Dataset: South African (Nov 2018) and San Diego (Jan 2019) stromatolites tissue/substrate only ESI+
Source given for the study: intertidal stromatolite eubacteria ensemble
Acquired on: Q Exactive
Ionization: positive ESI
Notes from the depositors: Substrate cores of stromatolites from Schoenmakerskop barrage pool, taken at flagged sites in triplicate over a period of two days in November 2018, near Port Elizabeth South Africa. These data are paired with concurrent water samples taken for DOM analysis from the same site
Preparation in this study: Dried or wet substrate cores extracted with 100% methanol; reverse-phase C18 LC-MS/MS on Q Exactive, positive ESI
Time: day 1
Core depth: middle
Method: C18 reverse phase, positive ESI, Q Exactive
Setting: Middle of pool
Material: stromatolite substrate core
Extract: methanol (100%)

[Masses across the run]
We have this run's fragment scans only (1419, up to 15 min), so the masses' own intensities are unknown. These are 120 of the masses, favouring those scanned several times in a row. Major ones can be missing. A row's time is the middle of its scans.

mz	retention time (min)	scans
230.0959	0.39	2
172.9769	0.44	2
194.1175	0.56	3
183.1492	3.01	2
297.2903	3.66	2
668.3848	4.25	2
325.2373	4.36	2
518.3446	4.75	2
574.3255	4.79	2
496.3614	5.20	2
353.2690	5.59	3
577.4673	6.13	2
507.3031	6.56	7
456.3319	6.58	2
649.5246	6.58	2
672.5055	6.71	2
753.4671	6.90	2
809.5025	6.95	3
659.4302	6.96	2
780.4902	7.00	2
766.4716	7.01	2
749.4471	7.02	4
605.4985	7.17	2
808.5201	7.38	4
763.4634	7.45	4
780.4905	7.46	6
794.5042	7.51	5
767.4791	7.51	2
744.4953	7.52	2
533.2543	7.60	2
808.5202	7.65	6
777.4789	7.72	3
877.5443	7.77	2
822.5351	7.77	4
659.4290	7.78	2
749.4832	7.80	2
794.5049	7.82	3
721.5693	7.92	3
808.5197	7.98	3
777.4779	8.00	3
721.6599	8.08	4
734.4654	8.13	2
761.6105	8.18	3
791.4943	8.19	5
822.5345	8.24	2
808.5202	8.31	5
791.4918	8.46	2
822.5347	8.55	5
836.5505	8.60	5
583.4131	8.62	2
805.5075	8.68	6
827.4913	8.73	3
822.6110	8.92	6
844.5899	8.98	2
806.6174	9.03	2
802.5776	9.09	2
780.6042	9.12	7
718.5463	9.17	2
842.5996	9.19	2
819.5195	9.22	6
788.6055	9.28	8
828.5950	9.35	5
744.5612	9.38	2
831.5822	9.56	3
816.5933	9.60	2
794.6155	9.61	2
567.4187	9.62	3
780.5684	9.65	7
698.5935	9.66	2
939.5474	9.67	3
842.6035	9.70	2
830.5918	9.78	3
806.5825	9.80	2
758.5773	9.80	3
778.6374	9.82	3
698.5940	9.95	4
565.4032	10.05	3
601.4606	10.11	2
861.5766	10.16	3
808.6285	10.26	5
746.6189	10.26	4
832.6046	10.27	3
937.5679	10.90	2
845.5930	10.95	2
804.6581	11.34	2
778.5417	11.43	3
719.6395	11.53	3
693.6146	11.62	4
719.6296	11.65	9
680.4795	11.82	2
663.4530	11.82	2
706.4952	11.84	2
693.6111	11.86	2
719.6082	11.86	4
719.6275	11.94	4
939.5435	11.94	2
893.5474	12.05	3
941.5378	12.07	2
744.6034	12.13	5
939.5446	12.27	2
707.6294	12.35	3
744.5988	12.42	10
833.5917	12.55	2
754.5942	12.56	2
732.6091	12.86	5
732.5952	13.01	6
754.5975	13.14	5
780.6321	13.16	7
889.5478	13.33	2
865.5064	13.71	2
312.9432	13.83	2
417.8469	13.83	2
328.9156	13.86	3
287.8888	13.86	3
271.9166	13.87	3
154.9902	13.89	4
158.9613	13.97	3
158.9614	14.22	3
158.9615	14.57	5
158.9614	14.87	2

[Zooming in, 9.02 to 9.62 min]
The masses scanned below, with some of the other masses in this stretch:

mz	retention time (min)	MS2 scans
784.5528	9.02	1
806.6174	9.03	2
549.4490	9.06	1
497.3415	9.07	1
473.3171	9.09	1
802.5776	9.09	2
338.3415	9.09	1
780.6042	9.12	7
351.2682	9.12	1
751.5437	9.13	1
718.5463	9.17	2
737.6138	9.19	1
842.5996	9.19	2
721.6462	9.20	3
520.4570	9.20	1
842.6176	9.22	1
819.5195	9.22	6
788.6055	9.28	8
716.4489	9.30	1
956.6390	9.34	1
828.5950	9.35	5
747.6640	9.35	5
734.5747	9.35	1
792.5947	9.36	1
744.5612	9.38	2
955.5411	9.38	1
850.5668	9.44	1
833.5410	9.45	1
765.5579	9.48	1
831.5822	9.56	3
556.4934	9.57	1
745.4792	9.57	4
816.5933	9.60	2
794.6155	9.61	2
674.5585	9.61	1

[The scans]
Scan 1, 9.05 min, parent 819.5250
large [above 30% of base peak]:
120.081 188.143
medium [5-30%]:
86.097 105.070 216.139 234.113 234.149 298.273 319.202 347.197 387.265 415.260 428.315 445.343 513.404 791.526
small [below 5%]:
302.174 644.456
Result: Tentative composition C47H71N4O8+. A better scan would help confirm this. (p = 0.70).
Annotated peaks: m/z 86.097 C5H12N+; m/z 105.070 C8H9+; m/z 120.081 C8H10N+; m/z 188.143 C13H18N+; m/z 216.139 C14H18NO+; m/z 234.113 C13H16NO3+; m/z 234.149 C14H20NO2+; m/z 298.273 C18H36NO2+; m/z 302.174 C18H24NO3+; m/z 319.202 C18H27N2O3+; m/z 347.197 C19H27N2O4+; m/z 387.265 C23H35N2O3+; m/z 415.260 C24H35N2O4+; m/z 428.315 C27H42NO3+; m/z 445.343 C27H45N2O3+; m/z 513.404 C32H53N2O3+

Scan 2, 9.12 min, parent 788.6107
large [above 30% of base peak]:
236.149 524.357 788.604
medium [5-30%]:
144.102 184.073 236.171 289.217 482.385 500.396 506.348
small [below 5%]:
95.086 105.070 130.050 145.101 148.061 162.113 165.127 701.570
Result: Small ions: 144.102 C7H14NO2+, 130.050 C5H8NO3+. No confident formula. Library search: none.

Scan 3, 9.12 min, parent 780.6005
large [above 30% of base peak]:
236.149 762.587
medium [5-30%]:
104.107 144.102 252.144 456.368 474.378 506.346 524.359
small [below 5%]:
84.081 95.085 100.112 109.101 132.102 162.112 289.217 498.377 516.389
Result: Small ions: 144.102 C7H14NO2+, 104.107 C5H14NO+. No confident formula. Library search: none.

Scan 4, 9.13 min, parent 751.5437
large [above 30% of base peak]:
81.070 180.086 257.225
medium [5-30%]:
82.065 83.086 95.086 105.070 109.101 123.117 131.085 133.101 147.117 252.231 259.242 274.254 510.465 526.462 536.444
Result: Small ions: 147.117 C11H15+, 133.101 C10H13+, 131.085 C10H11+, 123.117 C9H15+, 109.101 C8H13+, 105.070 C8H9+, 95.086 C7H11+, 83.086 C6H11+, 82.065 C5H8N+, 81.070 C6H9+. No confident formula. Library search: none.

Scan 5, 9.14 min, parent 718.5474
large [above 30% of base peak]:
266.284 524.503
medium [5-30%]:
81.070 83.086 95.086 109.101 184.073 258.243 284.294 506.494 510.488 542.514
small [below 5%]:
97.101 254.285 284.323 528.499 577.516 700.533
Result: Tentatively CCCCCCCCCCCCCCCC(O)C(COC1OC(C(=O)O)C(O)C(O)C1O)NC(=O)C(O)CCCCCCCCCCCCC or a related isomer (C39H75NO10, [M+H]+). (p = 0.53).
Annotated peaks: m/z 81.070 C6H9+; m/z 83.086 C6H11+; m/z 95.086 C7H11+; m/z 97.101 C7H13+; m/z 109.101 C8H13+; m/z 254.285 C17H36N+; m/z 258.243 C15H32NO2+; m/z 266.284 C18H36N+; m/z 284.294 C18H38NO+; m/z 506.494 C33H64NO2+; m/z 510.488 C32H64NO3+; m/z 524.503 C33H66NO3+; m/z 542.514 C33H68NO4+

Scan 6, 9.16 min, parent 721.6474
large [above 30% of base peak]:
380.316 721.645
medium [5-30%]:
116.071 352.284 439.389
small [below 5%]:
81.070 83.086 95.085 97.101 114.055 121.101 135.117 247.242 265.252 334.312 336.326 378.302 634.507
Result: Small ions: 121.101 C9H13+, 116.071 C5H10NO2+, 95.085 C7H11+, 83.086 C6H11+, 81.070 C6H9+. Candidate ion formulas, none certain: C44H85N2O5+ 0.15. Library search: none.

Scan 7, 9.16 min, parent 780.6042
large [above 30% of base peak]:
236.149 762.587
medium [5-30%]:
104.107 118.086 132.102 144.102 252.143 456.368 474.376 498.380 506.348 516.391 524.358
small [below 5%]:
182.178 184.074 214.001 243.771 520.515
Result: Small ions: 144.102 C7H14NO2+, 132.102 C6H14NO2+, 118.086 C5H12NO2+, 104.107 C5H14NO+. No confident formula. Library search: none.

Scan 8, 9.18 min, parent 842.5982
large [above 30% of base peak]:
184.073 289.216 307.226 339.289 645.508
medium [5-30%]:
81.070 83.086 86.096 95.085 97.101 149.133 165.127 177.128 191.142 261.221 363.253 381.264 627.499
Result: Small ions: 165.127 C11H17O+, 149.133 C11H17+, 97.101 C7H13+, 95.085 C7H11+, 86.096 C5H12N+, 83.086 C6H11+, 81.070 C6H9+. No confident formula. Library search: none.

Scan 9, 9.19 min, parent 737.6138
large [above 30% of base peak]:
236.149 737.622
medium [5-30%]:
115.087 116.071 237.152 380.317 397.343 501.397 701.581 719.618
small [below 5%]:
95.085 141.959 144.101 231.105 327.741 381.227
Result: Small ions: 116.071 C5H10NO2+, 115.087 C5H11N2O+, 95.085 C7H11+. No confident formula. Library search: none.

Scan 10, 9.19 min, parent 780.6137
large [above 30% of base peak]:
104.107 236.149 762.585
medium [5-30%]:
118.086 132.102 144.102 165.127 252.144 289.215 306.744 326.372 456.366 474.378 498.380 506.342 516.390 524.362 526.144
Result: Small ions: 165.127 C11H17O+, 144.102 C7H14NO2+, 132.102 C6H14NO2+, 118.086 C5H12NO2+, 104.107 C5H14NO+. No confident formula. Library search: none.

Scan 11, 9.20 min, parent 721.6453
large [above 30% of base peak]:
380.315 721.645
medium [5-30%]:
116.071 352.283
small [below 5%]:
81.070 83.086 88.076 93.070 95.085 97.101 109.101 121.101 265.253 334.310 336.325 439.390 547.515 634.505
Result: Candidate ion formulas, none certain: C44H85N2O5+ 0.55. Assuming C44H85N2O5+: fragment formulas: 439.390 C26H51N2O3+, 380.315 C23H42NO3+, 352.283 C21H38NO3+, 336.325 C22H42NO+, 334.310 C22H40NO+, 265.253 C18H33O+, 121.101 C9H13+, 116.071 C5H10NO2+, 109.101 C8H13+, 97.101 C7H13+, 95.085 C7H11+, 88.076 C4H10NO+, 83.086 C6H11+, 81.070 C6H9+. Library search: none.

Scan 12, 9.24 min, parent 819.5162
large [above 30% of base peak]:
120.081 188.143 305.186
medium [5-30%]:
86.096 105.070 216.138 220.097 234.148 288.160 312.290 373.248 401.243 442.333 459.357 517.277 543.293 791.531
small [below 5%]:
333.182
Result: Small ions: 120.081 C8H10N+, 105.070 C8H9+, 86.096 C5H12N+. No confident formula. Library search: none.

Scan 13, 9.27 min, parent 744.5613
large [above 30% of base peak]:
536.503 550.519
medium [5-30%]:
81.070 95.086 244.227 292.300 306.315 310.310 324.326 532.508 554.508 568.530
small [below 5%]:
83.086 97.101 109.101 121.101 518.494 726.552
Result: Likely formula C41H77NO10 ([M+H]+, ion C41H78NO10+). (p = 0.90). Likely class: Sphingolipids.
Annotated peaks: m/z 81.070 C6H9+; m/z 83.086 C6H11+; m/z 95.086 C7H11+; m/z 97.101 C7H13+; m/z 109.101 C8H13+; m/z 244.227 C14H30NO2+; m/z 292.300 C20H38N+; m/z 306.315 C21H40N+; m/z 310.310 C20H40NO+; m/z 324.326 C21H42NO+; m/z 532.508 C35H66NO2+; m/z 536.503 C34H66NO3+; m/z 550.519 C35H68NO3+; m/z 568.530 C35H70NO4+
Candidates for C41H77NO10 [M+H]+, with the chance of each: CCCCCCCCCCCCC(O)C(=O)NC(COC1OC(C(=O)O)C(O)C(O)C1O)C(O)CCCCCCCCCC1CC1CCCCCC 0.50; none of these 0.50

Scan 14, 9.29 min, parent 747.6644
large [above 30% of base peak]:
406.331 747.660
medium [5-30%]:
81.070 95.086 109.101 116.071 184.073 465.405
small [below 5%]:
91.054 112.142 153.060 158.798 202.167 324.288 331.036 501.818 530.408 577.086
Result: Small ions: 116.071 C5H10NO2+, 109.101 C8H13+, 95.086 C7H11+, 91.054 C7H7+, 81.070 C6H9+. No confident formula. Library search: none.

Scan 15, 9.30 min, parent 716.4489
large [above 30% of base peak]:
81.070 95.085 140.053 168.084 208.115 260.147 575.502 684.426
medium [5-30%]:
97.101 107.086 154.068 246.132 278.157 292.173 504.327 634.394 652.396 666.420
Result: Small ions: 107.086 C8H11+, 97.101 C7H13+, 95.085 C7H11+, 81.070 C6H9+. No confident formula. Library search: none.

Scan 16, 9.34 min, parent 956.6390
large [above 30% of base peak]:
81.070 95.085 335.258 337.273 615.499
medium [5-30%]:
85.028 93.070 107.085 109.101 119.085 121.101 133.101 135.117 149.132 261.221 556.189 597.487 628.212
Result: Small ions: 149.132 C11H17+, 135.117 C10H15+, 133.101 C10H13+, 121.101 C9H13+, 119.085 C9H11+, 109.101 C8H13+, 107.085 C8H11+, 95.085 C7H11+, 93.070 C7H9+, 85.028 C4H5O2+, 81.070 C6H9+. No confident formula. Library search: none.

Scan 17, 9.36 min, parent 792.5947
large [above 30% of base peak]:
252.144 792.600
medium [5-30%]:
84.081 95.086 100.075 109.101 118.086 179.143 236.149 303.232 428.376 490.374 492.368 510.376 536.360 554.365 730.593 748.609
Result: Small ions: 118.086 C5H12NO2+, 109.101 C8H13+, 95.086 C7H11+, 84.081 C5H10N+. No confident formula. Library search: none.

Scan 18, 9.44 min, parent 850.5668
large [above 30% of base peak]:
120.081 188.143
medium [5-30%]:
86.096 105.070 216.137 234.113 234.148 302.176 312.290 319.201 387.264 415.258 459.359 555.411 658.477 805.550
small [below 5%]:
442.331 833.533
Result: Tentative composition C48H76N5O8+. Another ion of the same compound would help confirm this. (p = 0.55).
Annotated peaks: m/z 86.096 C5H12N+; m/z 105.070 C8H9+; m/z 120.081 C8H10N+; m/z 188.143 C13H18N+; m/z 216.137 C14H18NO+; m/z 234.113 C13H16NO3+; m/z 234.148 C14H20NO2+; m/z 302.176 C18H24NO3+; m/z 312.290 C19H38NO2+; m/z 319.201 C18H27N2O3+; m/z 387.264 C23H35N2O3+; m/z 415.258 C24H35N2O4+; m/z 442.331 C28H44NO3+; m/z 459.359 C28H47N2O3+; m/z 555.411 C29H55N4O6+; m/z 805.550 C47H73N4O7+

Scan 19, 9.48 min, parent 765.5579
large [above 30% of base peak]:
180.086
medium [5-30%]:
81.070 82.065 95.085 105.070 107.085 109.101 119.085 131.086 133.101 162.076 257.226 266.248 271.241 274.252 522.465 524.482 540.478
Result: Small ions: 133.101 C10H13+, 131.086 C10H11+, 119.085 C9H11+, 109.101 C8H13+, 107.085 C8H11+, 105.070 C8H9+, 95.085 C7H11+, 82.065 C5H8N+, 81.070 C6H9+. No confident formula. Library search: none.

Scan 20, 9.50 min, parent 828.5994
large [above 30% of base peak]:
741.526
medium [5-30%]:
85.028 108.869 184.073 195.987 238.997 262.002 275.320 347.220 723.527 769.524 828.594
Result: Losses from the precursor: C3H9N to 769.524. Small ions: 85.028 C4H5O2+. No confident formula. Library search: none.

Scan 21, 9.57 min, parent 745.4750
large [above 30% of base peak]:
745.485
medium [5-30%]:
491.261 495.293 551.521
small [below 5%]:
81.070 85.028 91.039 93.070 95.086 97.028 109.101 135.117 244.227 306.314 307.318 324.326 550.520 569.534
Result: Small ions: 135.117 C10H15+, 109.101 C8H13+, 97.028 C5H5O2+, 95.086 C7H11+, 93.070 C7H9+, 91.039 C3H7O3+, 85.028 C4H5O2+, 81.070 C6H9+. No confident formula. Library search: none.

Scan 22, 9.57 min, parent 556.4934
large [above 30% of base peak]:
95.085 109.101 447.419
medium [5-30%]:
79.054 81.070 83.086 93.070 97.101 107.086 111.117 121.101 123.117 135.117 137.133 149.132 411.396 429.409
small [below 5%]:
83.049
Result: Tentative composition C33H66NO5+.
Annotated peaks: m/z 79.054 C6H7+; m/z 81.070 C6H9+; m/z 83.049 C5H7O+; m/z 83.086 C6H11+; m/z 93.070 C7H9+; m/z 95.085 C7H11+; m/z 97.101 C7H13+; m/z 107.086 C8H11+; m/z 109.101 C8H13+; m/z 111.117 C8H15+; m/z 121.101 C9H13+; m/z 123.117 C9H15+; m/z 135.117 C10H15+; m/z 137.133 C10H17+; m/z 149.132 C11H17+; m/z 429.409 C30H53O+; m/z 447.419 C30H55O2+

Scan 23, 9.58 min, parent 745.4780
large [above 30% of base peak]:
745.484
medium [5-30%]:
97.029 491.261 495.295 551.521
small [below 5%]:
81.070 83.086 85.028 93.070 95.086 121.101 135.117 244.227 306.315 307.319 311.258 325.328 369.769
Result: Small ions: 135.117 C10H15+, 121.101 C9H13+, 97.029 C5H5O2+, 95.086 C7H11+, 93.070 C7H9+, 85.028 C4H5O2+, 83.086 C6H11+, 81.070 C6H9+. No confident formula. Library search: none.

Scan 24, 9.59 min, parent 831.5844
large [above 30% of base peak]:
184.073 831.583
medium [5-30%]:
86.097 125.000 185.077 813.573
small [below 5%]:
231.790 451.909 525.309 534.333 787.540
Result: Losses from the precursor: H2O to 813.573. Small ions: 86.097 C5H12N+. No confident formula. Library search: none.

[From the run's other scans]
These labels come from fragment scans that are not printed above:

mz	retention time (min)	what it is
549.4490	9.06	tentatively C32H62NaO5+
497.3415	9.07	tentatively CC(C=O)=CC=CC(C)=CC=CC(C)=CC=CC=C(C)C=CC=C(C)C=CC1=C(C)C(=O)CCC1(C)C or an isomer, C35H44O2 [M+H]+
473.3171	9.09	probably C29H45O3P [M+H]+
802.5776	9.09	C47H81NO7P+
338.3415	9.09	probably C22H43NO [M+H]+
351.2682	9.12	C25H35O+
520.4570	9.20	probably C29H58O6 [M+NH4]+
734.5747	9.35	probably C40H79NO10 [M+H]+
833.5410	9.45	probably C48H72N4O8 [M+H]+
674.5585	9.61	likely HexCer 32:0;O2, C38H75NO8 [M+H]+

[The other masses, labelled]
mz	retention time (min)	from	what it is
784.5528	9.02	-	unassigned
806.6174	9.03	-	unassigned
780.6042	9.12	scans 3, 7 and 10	unassigned
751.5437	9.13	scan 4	unassigned
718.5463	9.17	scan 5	tentatively CCCCCCCCCCCCCCCC(O)C(COC1OC(C(=O)O)C(O)C(O)C1O)NC(=O)C(O)CCCCCCCCCCCCC or an isomer, C39H75NO10 [M+H]+
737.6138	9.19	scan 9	unassigned
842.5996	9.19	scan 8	unassigned
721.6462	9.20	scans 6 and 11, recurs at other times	unassigned (perhaps background, or a peak's tail)
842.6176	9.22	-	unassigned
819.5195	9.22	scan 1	tentatively C47H71N4O8+
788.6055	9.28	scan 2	unassigned
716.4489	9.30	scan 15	unassigned
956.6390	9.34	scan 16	unassigned
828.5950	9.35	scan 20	unassigned
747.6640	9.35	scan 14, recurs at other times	unassigned (perhaps background, or a peak's tail)
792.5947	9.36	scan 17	unassigned
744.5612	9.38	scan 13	probably C41H77NO10 [M+H]+
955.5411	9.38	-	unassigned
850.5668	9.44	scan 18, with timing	probably [M+NH4]+ of the molecule that gives 833.5410 (C48H72N4O8)
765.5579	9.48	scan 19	unassigned
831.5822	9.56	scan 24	unassigned
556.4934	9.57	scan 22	tentatively C33H66NO5+
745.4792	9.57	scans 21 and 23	unassigned
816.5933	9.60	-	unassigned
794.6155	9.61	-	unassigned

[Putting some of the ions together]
- At 9.45 min, 2 masses probably come from one molecule, C48H72N4O8: 833.5410 [M+H]+ and 850.5668 [M+NH4]+.